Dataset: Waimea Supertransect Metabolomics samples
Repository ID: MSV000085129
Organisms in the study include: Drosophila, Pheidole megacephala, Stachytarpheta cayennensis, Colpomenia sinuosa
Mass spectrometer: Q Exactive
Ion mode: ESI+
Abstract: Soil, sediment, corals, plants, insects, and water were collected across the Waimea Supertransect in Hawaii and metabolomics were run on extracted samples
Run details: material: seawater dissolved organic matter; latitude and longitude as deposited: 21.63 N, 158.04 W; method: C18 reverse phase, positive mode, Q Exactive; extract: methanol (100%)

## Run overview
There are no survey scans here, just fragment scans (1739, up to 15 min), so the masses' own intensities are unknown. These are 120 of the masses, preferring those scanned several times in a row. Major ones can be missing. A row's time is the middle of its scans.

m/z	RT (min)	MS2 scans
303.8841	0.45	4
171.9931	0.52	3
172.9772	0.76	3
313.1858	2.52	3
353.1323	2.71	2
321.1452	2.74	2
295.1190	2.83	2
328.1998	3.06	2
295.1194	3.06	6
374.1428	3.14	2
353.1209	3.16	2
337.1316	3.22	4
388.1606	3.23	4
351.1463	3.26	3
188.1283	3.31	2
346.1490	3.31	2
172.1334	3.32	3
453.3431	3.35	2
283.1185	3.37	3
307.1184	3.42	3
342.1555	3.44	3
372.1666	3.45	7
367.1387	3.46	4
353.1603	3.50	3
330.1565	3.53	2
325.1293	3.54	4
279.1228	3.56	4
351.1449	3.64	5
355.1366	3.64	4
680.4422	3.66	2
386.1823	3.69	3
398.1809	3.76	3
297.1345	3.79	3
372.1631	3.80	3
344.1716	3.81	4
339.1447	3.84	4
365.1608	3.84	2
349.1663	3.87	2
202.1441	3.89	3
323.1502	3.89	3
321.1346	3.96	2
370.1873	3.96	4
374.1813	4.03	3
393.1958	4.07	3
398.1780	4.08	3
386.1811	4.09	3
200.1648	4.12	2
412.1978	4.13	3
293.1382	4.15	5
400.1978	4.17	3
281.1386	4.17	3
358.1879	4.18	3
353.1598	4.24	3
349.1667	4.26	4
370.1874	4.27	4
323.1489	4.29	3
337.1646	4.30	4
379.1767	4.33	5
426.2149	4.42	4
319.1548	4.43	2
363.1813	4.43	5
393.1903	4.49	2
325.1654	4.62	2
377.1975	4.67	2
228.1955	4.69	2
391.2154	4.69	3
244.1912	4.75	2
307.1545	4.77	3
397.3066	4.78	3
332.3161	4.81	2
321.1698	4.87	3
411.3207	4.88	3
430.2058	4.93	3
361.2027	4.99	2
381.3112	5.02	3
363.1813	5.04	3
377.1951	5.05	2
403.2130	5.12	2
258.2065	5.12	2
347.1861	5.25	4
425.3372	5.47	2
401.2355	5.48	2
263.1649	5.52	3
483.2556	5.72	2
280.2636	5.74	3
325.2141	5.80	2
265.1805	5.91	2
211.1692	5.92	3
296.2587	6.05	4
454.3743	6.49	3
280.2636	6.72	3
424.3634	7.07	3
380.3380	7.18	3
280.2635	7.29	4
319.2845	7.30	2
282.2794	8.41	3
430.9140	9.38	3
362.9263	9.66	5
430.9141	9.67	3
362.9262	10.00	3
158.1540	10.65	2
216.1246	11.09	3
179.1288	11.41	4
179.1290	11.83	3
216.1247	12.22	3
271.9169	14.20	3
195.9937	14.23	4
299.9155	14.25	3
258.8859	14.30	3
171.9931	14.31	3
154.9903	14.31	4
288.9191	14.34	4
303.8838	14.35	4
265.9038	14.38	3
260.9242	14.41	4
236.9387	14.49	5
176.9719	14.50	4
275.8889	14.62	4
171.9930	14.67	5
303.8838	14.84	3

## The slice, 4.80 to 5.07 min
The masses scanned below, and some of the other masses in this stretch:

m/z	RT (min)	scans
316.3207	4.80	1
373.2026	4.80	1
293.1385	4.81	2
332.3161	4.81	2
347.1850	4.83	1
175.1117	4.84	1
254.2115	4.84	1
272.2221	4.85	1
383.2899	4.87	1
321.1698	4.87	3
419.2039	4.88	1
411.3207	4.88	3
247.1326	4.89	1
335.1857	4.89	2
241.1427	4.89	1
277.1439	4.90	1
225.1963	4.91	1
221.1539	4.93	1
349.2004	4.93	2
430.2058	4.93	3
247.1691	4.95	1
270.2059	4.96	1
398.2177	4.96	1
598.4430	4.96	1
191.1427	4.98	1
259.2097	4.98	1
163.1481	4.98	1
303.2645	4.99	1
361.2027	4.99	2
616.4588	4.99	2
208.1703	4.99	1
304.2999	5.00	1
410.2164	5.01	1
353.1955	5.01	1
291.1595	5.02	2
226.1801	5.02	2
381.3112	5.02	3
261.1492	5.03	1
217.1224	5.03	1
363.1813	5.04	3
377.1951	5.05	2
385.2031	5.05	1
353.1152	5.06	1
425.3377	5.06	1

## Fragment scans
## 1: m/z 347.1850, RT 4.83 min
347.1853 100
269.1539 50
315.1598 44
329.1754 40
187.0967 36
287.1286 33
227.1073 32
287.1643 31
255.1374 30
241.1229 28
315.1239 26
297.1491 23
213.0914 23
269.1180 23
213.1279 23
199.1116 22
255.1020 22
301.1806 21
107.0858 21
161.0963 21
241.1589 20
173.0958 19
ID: The ion is C20H27O5+. Estimated probability 1.00.
Fragment ions: m/z 107.0858 C8H11+; m/z 161.0963 C11H13O+; m/z 173.0958 C12H13O+; m/z 187.0967 C9H15O4+; m/z 199.1116 C14H15O+; m/z 213.0914 C14H13O2+; m/z 213.1279 C15H17O+; m/z 227.1073 C15H15O2+; m/z 241.1229 C16H17O2+; m/z 241.1589 C17H21O+; m/z 269.1180 C17H17O3+; m/z 269.1539 C18H21O2+; m/z 287.1286 C17H19O4+; m/z 287.1643 C18H23O3+; m/z 297.1491 C19H21O3+; m/z 301.1806 C19H25O3+; m/z 315.1598 C19H23O4+; m/z 329.1754 C20H25O4+; m/z 347.1853 C20H27O5+ (precursor)

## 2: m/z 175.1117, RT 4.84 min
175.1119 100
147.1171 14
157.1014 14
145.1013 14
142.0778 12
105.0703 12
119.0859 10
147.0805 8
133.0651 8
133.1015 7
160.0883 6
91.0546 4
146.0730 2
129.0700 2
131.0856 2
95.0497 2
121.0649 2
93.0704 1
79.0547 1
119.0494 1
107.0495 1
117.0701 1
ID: The ion is C12H15O+. Estimated probability 1.00.
Fragment ions: m/z 79.0547 C6H7+; m/z 91.0546 C7H7+; m/z 93.0704 C7H9+; m/z 95.0497 C6H7O+; m/z 105.0703 C8H9+; m/z 107.0495 C7H7O+; m/z 117.0701 C9H9+; m/z 119.0494 C8H7O+; m/z 119.0859 C9H11+; m/z 121.0649 C8H9O+; m/z 129.0700 C10H9+; m/z 131.0856 C10H11+; m/z 133.0651 C9H9O+; m/z 133.1015 C10H13+; m/z 142.0778 C11H10+•; m/z 145.1013 C11H13+; m/z 146.0730 C10H10O+•; m/z 147.0805 C10H11O+; m/z 147.1171 C11H15+; m/z 157.1014 C12H13+; m/z 160.0883 C11H12O+•; m/z 175.1119 C12H15O+ (precursor)

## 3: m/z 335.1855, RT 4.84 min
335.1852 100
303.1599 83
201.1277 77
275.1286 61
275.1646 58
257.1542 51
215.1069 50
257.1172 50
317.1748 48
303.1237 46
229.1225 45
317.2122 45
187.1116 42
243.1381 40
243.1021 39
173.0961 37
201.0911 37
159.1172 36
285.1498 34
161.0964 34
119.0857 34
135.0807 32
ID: The ion is C19H27O5+. Estimated probability 1.00.
Fragment ions: m/z 119.0857 C9H11+; m/z 135.0807 C9H11O+; m/z 159.1172 C12H15+; m/z 161.0964 C11H13O+; m/z 173.0961 C12H13O+; m/z 187.1116 C13H15O+; m/z 201.0911 C13H13O2+; m/z 201.1277 C14H17O+; m/z 215.1069 C14H15O2+; m/z 229.1225 C15H17O2+; m/z 243.1381 C16H19O2+; m/z 257.1172 C16H17O3+; m/z 257.1542 C17H21O2+; m/z 275.1286 C16H19O4+; m/z 275.1646 C17H23O3+; m/z 285.1498 C18H21O3+; m/z 303.1599 C18H23O4+; m/z 317.1748 C19H25O4+; m/z 335.1852 C19H27O5+ (precursor)

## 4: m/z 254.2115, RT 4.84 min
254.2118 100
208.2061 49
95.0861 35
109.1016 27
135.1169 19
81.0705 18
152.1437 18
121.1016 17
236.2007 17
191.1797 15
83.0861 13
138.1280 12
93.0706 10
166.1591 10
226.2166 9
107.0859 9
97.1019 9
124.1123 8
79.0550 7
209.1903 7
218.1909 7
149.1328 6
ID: The ion is C15H28NO2+. Estimated probability 0.99.
Fragment ions: m/z 79.0550 C6H7+; m/z 81.0705 C6H9+; m/z 83.0861 C6H11+; m/z 93.0706 C7H9+; m/z 95.0861 C7H11+; m/z 97.1019 C7H13+; m/z 107.0859 C8H11+; m/z 109.1016 C8H13+; m/z 121.1016 C9H13+; m/z 124.1123 C8H14N+; m/z 135.1169 C10H15+; m/z 138.1280 C9H16N+; m/z 149.1328 C11H17+; m/z 152.1437 C10H18N+; m/z 166.1591 C11H20N+; m/z 191.1797 C14H23+; m/z 208.2061 C14H26N+; m/z 209.1903 C14H25O+; m/z 218.1909 C15H24N+; m/z 226.2166 C14H28NO+; m/z 236.2007 C15H26NO+; m/z 254.2118 C15H28NO2+ (precursor)

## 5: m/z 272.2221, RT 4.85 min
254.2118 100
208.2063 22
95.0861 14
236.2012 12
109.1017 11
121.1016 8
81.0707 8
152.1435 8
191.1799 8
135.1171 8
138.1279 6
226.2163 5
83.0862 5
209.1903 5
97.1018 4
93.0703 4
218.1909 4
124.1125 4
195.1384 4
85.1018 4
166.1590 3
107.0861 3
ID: C15H30NO3+; most likely C15H29NO3 as [M+H]+. No structure assigned. Estimated probability 0.98.
Candidates for C15H29NO3 [M+H]+, with the chance of each: 15-amino-15-oxopentadecanoic acid, NC(=O)CCCCCCCCCCCCCC(=O)O (in silico) 0.16; none of these 0.84
Fragment ions: m/z 81.0707 C6H9+; m/z 83.0862 C6H11+; m/z 93.0703 C7H9+; m/z 95.0861 C7H11+; m/z 97.1018 C7H13+; m/z 109.1017 C8H13+; m/z 121.1016 C9H13+; m/z 135.1171 C10H15+; m/z 138.1279 C9H16N+; m/z 152.1435 C10H18N+; m/z 191.1799 C14H23+; m/z 208.2063 C14H26N+; m/z 209.1903 C14H25O+; m/z 218.1909 C15H24N+; m/z 226.2163 C14H28NO+; m/z 236.2012 C15H26NO+; m/z 254.2118 C15H28NO2+

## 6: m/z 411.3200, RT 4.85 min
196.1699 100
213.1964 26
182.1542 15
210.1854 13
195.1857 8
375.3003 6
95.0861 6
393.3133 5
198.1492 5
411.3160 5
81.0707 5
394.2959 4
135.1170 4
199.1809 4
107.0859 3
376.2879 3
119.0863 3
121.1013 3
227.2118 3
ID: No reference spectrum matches. Tentative formulas, best first: C23H43N2O4+, score 0.88. Top candidate: [M+H]+ of C23H42N2O4. Under C23H43N2O4+: fragment formulas: 394.2959 C23H40NO4+, 393.3133 C23H41N2O3+, 375.3003 C23H39N2O2+, 213.1964 C12H25N2O+, 210.1854 C13H24NO+, 199.1809 C11H23N2O+, 198.1492 C11H20NO2+, 196.1699 C12H22NO+, 195.1857 C12H23N2+, 182.1542 C11H20NO+, 135.1170 C10H15+, 95.0861 C7H11+, 81.0707 C6H9+.

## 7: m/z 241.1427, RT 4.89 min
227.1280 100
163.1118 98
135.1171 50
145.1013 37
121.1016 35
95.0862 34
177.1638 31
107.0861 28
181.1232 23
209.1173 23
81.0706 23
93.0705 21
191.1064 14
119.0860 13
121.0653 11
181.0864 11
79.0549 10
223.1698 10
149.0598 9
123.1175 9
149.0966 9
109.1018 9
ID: C13H21O4+; most likely C13H20O4 as [M+H]+. No structure assigned. Estimated probability 0.95.
Fragment ions: m/z 79.0549 C6H7+; m/z 81.0706 C6H9+; m/z 93.0705 C7H9+; m/z 95.0862 C7H11+; m/z 107.0861 C8H11+; m/z 109.1018 C8H13+; m/z 119.0860 C9H11+; m/z 121.0653 C8H9O+; m/z 121.1016 C9H13+; m/z 123.1175 C9H15+; m/z 135.1171 C10H15+; m/z 145.1013 C11H13+; m/z 149.0966 C10H13O+; m/z 163.1118 C11H15O+; m/z 181.0864 C10H13O3+; m/z 181.1232 C11H17O2+; m/z 191.1064 C12H15O2+; m/z 209.1173 C12H17O3+; m/z 227.1280 C12H19O4+

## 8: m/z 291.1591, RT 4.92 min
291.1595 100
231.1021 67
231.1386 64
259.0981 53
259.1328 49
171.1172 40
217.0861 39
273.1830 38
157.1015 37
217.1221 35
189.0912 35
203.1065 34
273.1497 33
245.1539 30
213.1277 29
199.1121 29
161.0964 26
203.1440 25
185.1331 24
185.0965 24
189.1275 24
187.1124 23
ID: The ion is C17H23O4+. Estimated probability 1.00.
Fragment ions: m/z 157.1015 C12H13+; m/z 161.0964 C11H13O+; m/z 171.1172 C13H15+; m/z 185.0965 C13H13O+; m/z 185.1331 C14H17+; m/z 187.1124 C13H15O+; m/z 189.0912 C12H13O2+; m/z 189.1275 C13H17O+; m/z 199.1121 C14H15O+; m/z 203.1065 C13H15O2+; m/z 203.1440 C14H19O+; m/z 213.1277 C15H17O+; m/z 217.0861 C13H13O3+; m/z 217.1221 C14H17O2+; m/z 231.1021 C14H15O3+; m/z 231.1386 C15H19O2+; m/z 245.1539 C16H21O2+; m/z 259.1328 C16H19O3+; m/z 273.1497 C17H21O3+; m/z 291.1595 C17H23O4+ (precursor)

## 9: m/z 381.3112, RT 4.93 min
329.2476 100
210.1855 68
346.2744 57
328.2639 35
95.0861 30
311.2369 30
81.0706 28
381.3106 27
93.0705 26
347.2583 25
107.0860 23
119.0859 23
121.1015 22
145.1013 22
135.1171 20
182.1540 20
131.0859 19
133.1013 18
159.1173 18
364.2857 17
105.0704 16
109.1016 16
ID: Tentative composition C22H41N2O3+. This scan alone may not settle the call. Estimated probability 0.75.
Fragment ions: m/z 81.0706 C6H9+; m/z 93.0705 C7H9+; m/z 95.0861 C7H11+; m/z 105.0704 C8H9+; m/z 107.0860 C8H11+; m/z 109.1016 C8H13+; m/z 119.0859 C9H11+; m/z 121.1015 C9H13+; m/z 131.0859 C10H11+; m/z 133.1013 C10H13+; m/z 135.1171 C10H15+; m/z 145.1013 C11H13+; m/z 159.1173 C12H15+; m/z 182.1540 C11H20NO+; m/z 210.1855 C13H24NO+; m/z 328.2639 C22H34NO+; m/z 346.2744 C22H36NO2+; m/z 364.2857 C22H38NO3+; m/z 381.3106 C22H41N2O3+ (precursor)

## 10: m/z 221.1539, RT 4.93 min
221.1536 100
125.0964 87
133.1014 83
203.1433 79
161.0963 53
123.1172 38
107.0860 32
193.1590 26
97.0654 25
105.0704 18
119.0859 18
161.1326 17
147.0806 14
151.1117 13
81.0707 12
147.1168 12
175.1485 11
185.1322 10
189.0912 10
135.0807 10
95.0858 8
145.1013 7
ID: The ion is C14H21O2+. Estimated probability 1.00.
Fragment ions: m/z 81.0707 C6H9+; m/z 95.0858 C7H11+; m/z 97.0654 C6H9O+; m/z 105.0704 C8H9+; m/z 107.0860 C8H11+; m/z 119.0859 C9H11+; m/z 123.1172 C9H15+; m/z 125.0964 C8H13O+; m/z 133.1014 C10H13+; m/z 135.0807 C9H11O+; m/z 145.1013 C11H13+; m/z 147.0806 C10H11O+; m/z 147.1168 C11H15+; m/z 151.1117 C10H15O+; m/z 161.0963 C11H13O+; m/z 161.1326 C12H17+; m/z 175.1485 C13H19+; m/z 185.1322 C14H17+; m/z 193.1590 C13H21O+; m/z 203.1433 C14H19O+; m/z 221.1536 C14H21O2+ (precursor)

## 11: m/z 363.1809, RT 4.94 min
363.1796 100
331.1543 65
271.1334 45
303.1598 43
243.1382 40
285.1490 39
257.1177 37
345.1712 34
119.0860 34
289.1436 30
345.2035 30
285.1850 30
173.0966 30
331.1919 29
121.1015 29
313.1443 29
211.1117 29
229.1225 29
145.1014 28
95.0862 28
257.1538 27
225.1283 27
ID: C20H27O6+; most likely C20H26O6 as [M+H]+. No structure assigned. Estimated probability 0.81.
Fragment ions: m/z 95.0862 C7H11+; m/z 119.0860 C9H11+; m/z 121.1015 C9H13+; m/z 145.1014 C11H13+; m/z 173.0966 C12H13O+; m/z 211.1117 C15H15O+; m/z 225.1283 C16H17O+; m/z 229.1225 C15H17O2+; m/z 243.1382 C16H19O2+; m/z 257.1177 C16H17O3+; m/z 257.1538 C17H21O2+; m/z 271.1334 C17H19O3+; m/z 285.1490 C18H21O3+; m/z 285.1850 C19H25O2+; m/z 289.1436 C17H21O4+; m/z 303.1598 C18H23O4+; m/z 313.1443 C19H21O4+; m/z 331.1543 C19H23O5+; m/z 345.1712 C20H25O5+; m/z 363.1796 C20H27O6+ (precursor)

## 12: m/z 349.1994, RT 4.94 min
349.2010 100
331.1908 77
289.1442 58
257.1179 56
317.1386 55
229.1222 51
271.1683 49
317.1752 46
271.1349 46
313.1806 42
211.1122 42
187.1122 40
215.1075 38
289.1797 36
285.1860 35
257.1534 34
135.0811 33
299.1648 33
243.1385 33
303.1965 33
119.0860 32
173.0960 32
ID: The ion is C20H29O5+. Estimated probability 1.00.
Fragment ions: m/z 119.0860 C9H11+; m/z 135.0811 C9H11O+; m/z 173.0960 C12H13O+; m/z 187.1122 C13H15O+; m/z 215.1075 C14H15O2+; m/z 229.1222 C15H17O2+; m/z 243.1385 C16H19O2+; m/z 257.1534 C17H21O2+; m/z 271.1349 C17H19O3+; m/z 285.1860 C19H25O2+; m/z 289.1442 C17H21O4+; m/z 289.1797 C18H25O3+; m/z 299.1648 C19H23O3+; m/z 303.1965 C19H27O3+; m/z 313.1806 C20H25O3+; m/z 317.1752 C19H25O4+; m/z 331.1908 C20H27O4+; m/z 349.2010 C20H29O5+ (precursor)

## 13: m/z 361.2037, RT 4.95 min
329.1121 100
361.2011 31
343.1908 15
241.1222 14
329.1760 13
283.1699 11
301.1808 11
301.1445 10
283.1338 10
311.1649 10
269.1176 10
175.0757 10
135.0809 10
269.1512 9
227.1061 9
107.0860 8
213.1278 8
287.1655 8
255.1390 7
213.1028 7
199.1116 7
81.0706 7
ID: The ion is C21H29O5+.

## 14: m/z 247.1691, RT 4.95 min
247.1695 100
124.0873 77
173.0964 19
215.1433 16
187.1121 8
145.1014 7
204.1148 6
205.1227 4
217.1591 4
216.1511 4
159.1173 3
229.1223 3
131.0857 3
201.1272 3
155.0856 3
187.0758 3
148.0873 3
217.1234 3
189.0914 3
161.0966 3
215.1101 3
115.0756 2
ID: The ion is C16H23O2+.

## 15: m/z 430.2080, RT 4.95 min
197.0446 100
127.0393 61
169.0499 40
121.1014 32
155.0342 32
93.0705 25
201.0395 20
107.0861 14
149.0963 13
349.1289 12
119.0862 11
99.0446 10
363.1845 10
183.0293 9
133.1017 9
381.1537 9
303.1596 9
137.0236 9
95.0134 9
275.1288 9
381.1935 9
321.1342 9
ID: C20H32NO9+; most likely C20H28O9 as [M+NH4]+. No structure assigned. Estimated probability 0.72.
Fragment ions: m/z 93.0705 C7H9+; m/z 95.0134 C5H3O2+; m/z 99.0446 C5H7O2+; m/z 107.0861 C8H11+; m/z 119.0862 C9H11+; m/z 121.1014 C9H13+; m/z 127.0393 C6H7O3+; m/z 133.1017 C10H13+; m/z 137.0236 C7H5O3+; m/z 149.0963 C10H13O+; m/z 155.0342 C7H7O4+; m/z 169.0499 C8H9O4+; m/z 183.0293 C8H7O5+; m/z 197.0446 C9H9O5+; m/z 201.0395 C8H9O6+; m/z 303.1596 C18H23O4+; m/z 321.1342 C17H21O6+; m/z 349.1289 C18H21O7+; m/z 381.1537 C19H25O8+

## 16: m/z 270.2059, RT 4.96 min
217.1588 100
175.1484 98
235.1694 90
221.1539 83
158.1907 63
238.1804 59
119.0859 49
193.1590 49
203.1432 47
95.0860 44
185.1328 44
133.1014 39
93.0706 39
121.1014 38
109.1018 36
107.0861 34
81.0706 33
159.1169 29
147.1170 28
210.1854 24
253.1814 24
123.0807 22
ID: The ion is C15H28NO3+. Estimated probability 1.00.
Fragment ions: m/z 81.0706 C6H9+; m/z 93.0706 C7H9+; m/z 95.0860 C7H11+; m/z 107.0861 C8H11+; m/z 109.1018 C8H13+; m/z 119.0859 C9H11+; m/z 121.1014 C9H13+; m/z 123.0807 C8H11O+; m/z 133.1014 C10H13+; m/z 147.1170 C11H15+; m/z 158.1907 C10H24N+; m/z 159.1169 C12H15+; m/z 175.1484 C13H19+; m/z 185.1328 C14H17+; m/z 193.1590 C13H21O+; m/z 203.1432 C14H19O+; m/z 210.1854 C13H24NO+; m/z 217.1588 C15H21O+; m/z 221.1539 C14H21O2+; m/z 235.1694 C15H23O2+; m/z 238.1804 C14H24NO2+; m/z 253.1814 C15H25O3+

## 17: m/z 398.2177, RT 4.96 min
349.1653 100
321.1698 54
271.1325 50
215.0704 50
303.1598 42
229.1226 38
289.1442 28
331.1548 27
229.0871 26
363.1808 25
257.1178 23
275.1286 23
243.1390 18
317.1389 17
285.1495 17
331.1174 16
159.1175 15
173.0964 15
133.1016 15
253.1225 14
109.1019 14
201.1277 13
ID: C20H32NO7+; most likely C20H28O7 as [M+NH4]+. No structure assigned. Estimated probability 0.97.
Fragment ions: m/z 109.1019 C8H13+; m/z 133.1016 C10H13+; m/z 159.1175 C12H15+; m/z 173.0964 C12H13O+; m/z 201.1277 C14H17O+; m/z 215.0704 C13H11O3+; m/z 253.1225 C17H17O2+; m/z 271.1325 C17H19O3+; m/z 285.1495 C18H21O3+; m/z 289.1442 C17H21O4+; m/z 303.1598 C18H23O4+; m/z 317.1389 C18H21O5+; m/z 321.1698 C18H25O5+; m/z 331.1548 C19H23O5+; m/z 349.1653 C19H25O6+; m/z 363.1808 C20H27O6+

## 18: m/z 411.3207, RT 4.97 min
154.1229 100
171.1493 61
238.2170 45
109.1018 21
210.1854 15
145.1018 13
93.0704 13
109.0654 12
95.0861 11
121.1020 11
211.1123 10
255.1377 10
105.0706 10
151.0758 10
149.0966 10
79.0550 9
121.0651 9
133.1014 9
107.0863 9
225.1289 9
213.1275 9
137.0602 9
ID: Tentative composition C23H43N2O4+. This scan alone may not settle the call. Estimated probability 0.87.
Fragment ions: m/z 79.0550 C6H7+; m/z 93.0704 C7H9+; m/z 95.0861 C7H11+; m/z 105.0706 C8H9+; m/z 107.0863 C8H11+; m/z 109.0654 C7H9O+; m/z 109.1018 C8H13+; m/z 121.0651 C8H9O+; m/z 121.1020 C9H13+; m/z 133.1014 C10H13+; m/z 137.0602 C8H9O2+; m/z 145.1018 C11H13+; m/z 149.0966 C10H13O+; m/z 151.0758 C9H11O2+; m/z 154.1229 C9H16NO+; m/z 171.1493 C9H19N2O+; m/z 210.1854 C13H24NO+; m/z 211.1123 C15H15O+; m/z 213.1275 C15H17O+; m/z 225.1289 C16H17O+; m/z 238.2170 C15H28NO+

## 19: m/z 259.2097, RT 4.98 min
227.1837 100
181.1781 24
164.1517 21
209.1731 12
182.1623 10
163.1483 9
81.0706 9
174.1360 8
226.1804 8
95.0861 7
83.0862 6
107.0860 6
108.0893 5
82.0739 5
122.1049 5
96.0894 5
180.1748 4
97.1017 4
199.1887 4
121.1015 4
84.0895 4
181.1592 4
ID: Tentative composition C14H28NO3+. The selected precursor is its M+1 isotope peak.

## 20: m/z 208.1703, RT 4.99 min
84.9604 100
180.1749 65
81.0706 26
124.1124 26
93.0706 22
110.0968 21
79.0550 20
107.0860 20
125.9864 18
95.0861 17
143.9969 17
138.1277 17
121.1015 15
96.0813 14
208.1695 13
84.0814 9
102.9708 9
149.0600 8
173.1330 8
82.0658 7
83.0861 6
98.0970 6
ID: Tentative composition C13H22NO+. Estimated probability 0.58.
Candidates for C13H23NO2 [M+H-H2O]+, with the chance of each: 12-cyanododecanoic acid, N#CCCCCCCCCCCCC(=O)O 0.12; none of these 0.88
Fragment ions: m/z 79.0550 C6H7+; m/z 81.0706 C6H9+; m/z 82.0658 C5H8N+; m/z 83.0861 C6H11+; m/z 84.0814 C5H10N+; m/z 93.0706 C7H9+; m/z 95.0861 C7H11+; m/z 96.0813 C6H10N+; m/z 98.0970 C6H12N+; m/z 107.0860 C8H11+; m/z 110.0968 C7H12N+; m/z 121.1015 C9H13+; m/z 124.1124 C8H14N+; m/z 138.1277 C9H16N+; m/z 173.1330 C13H17+; m/z 180.1749 C12H22N+; m/z 208.1695 C13H22NO+ (precursor)

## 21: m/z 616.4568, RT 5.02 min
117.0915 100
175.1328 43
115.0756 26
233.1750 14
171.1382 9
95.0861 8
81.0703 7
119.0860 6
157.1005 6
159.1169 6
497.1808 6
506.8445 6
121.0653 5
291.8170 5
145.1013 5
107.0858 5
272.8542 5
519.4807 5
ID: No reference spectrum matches. Tentative formulas, best first: C37H62NO6+, score 0.54. Under C37H62NO6+: assigned ions: 233.1750 C12H25O4+, 175.1328 C9H19O3+, 171.1382 C10H19O2+, 159.1169 C12H15+, 145.1013 C11H13+, 121.0653 C8H9O+, 119.0860 C9H11+, 117.0915 C6H13O2+, 115.0756 C6H11O2+, 107.0858 C8H11+, 95.0861 C7H11+, 81.0703 C6H9+.

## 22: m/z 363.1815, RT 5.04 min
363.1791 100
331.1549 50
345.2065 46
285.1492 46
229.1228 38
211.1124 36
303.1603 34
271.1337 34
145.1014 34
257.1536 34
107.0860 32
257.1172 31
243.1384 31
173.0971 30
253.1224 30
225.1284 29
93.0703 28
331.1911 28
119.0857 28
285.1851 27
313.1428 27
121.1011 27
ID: Appears at about the same time as scan 17, and the two masses fit one molecule, C20H28O7, as [M+NH4]+ there and [M+H-H2O]+ here. That would make the ion C20H27O6+.
Fragment ions: m/z 93.0703 C7H9+; m/z 107.0860 C8H11+; m/z 119.0857 C9H11+; m/z 121.1011 C9H13+; m/z 145.1014 C11H13+; m/z 173.0971 C12H13O+; m/z 211.1124 C15H15O+; m/z 225.1284 C16H17O+; m/z 229.1228 C15H17O2+; m/z 243.1384 C16H19O2+; m/z 253.1224 C17H17O2+; m/z 257.1172 C16H17O3+; m/z 257.1536 C17H21O2+; m/z 271.1337 C17H19O3+; m/z 285.1492 C18H21O3+; m/z 285.1851 C19H25O2+; m/z 303.1603 C18H23O4+; m/z 313.1428 C19H21O4+; m/z 331.1549 C19H23O5+; m/z 363.1791 C20H27O6+ (precursor)

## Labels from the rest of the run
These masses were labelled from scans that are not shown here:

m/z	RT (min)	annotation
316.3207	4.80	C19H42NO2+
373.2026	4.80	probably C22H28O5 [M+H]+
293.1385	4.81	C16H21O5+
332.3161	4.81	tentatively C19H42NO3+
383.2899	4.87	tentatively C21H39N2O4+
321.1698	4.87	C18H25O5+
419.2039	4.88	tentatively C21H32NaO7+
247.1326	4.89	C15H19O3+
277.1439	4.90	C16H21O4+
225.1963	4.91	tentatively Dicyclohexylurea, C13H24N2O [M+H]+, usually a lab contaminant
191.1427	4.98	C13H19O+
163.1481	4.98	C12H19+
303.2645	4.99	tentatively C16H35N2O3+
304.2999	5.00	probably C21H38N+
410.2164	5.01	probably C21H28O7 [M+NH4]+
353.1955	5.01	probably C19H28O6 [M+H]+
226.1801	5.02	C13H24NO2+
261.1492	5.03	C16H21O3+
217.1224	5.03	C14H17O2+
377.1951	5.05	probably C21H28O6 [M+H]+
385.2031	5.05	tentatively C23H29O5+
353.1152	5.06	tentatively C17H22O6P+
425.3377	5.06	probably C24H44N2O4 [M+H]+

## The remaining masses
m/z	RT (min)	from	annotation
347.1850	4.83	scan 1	C20H27O5+
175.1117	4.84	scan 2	C12H15O+
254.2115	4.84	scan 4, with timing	probably [M+H-H2O]+ of the molecule that gives 272.2221 (C15H29NO3)
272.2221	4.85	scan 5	probably C15H29NO3 [M+H]+
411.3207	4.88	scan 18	tentatively C23H43N2O4+
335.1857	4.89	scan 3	C19H27O5+
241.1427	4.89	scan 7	probably C13H20O4 [M+H]+
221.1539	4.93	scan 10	C14H21O2+
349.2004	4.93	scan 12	C20H29O5+
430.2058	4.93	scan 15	probably C20H28O9 [M+NH4]+
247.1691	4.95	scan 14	probably C16H23O2+
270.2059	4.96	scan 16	C15H28NO3+
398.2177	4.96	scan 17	probably C20H28O7 [M+NH4]+
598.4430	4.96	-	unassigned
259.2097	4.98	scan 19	perhaps an isotope peak of C14H28NO3+
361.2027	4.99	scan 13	probably C21H29O5+
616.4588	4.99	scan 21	unassigned
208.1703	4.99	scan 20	tentatively C13H22NO+
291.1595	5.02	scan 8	C17H23O4+
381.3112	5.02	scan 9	tentatively C22H41N2O3+
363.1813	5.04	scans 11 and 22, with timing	probably [M+H-H2O]+ of the molecule that gives 398.2177 (C20H28O7)

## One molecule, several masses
- At 4.85 min, 2 masses probably come from one molecule, C15H29NO3: 272.2221 [M+H]+ and 254.2115 [M+H-H2O]+.
- At 4.96 min, 2 masses probably come from one molecule, C20H28O7: 398.2177 [M+NH4]+ and 363.1813 [M+H-H2O]+.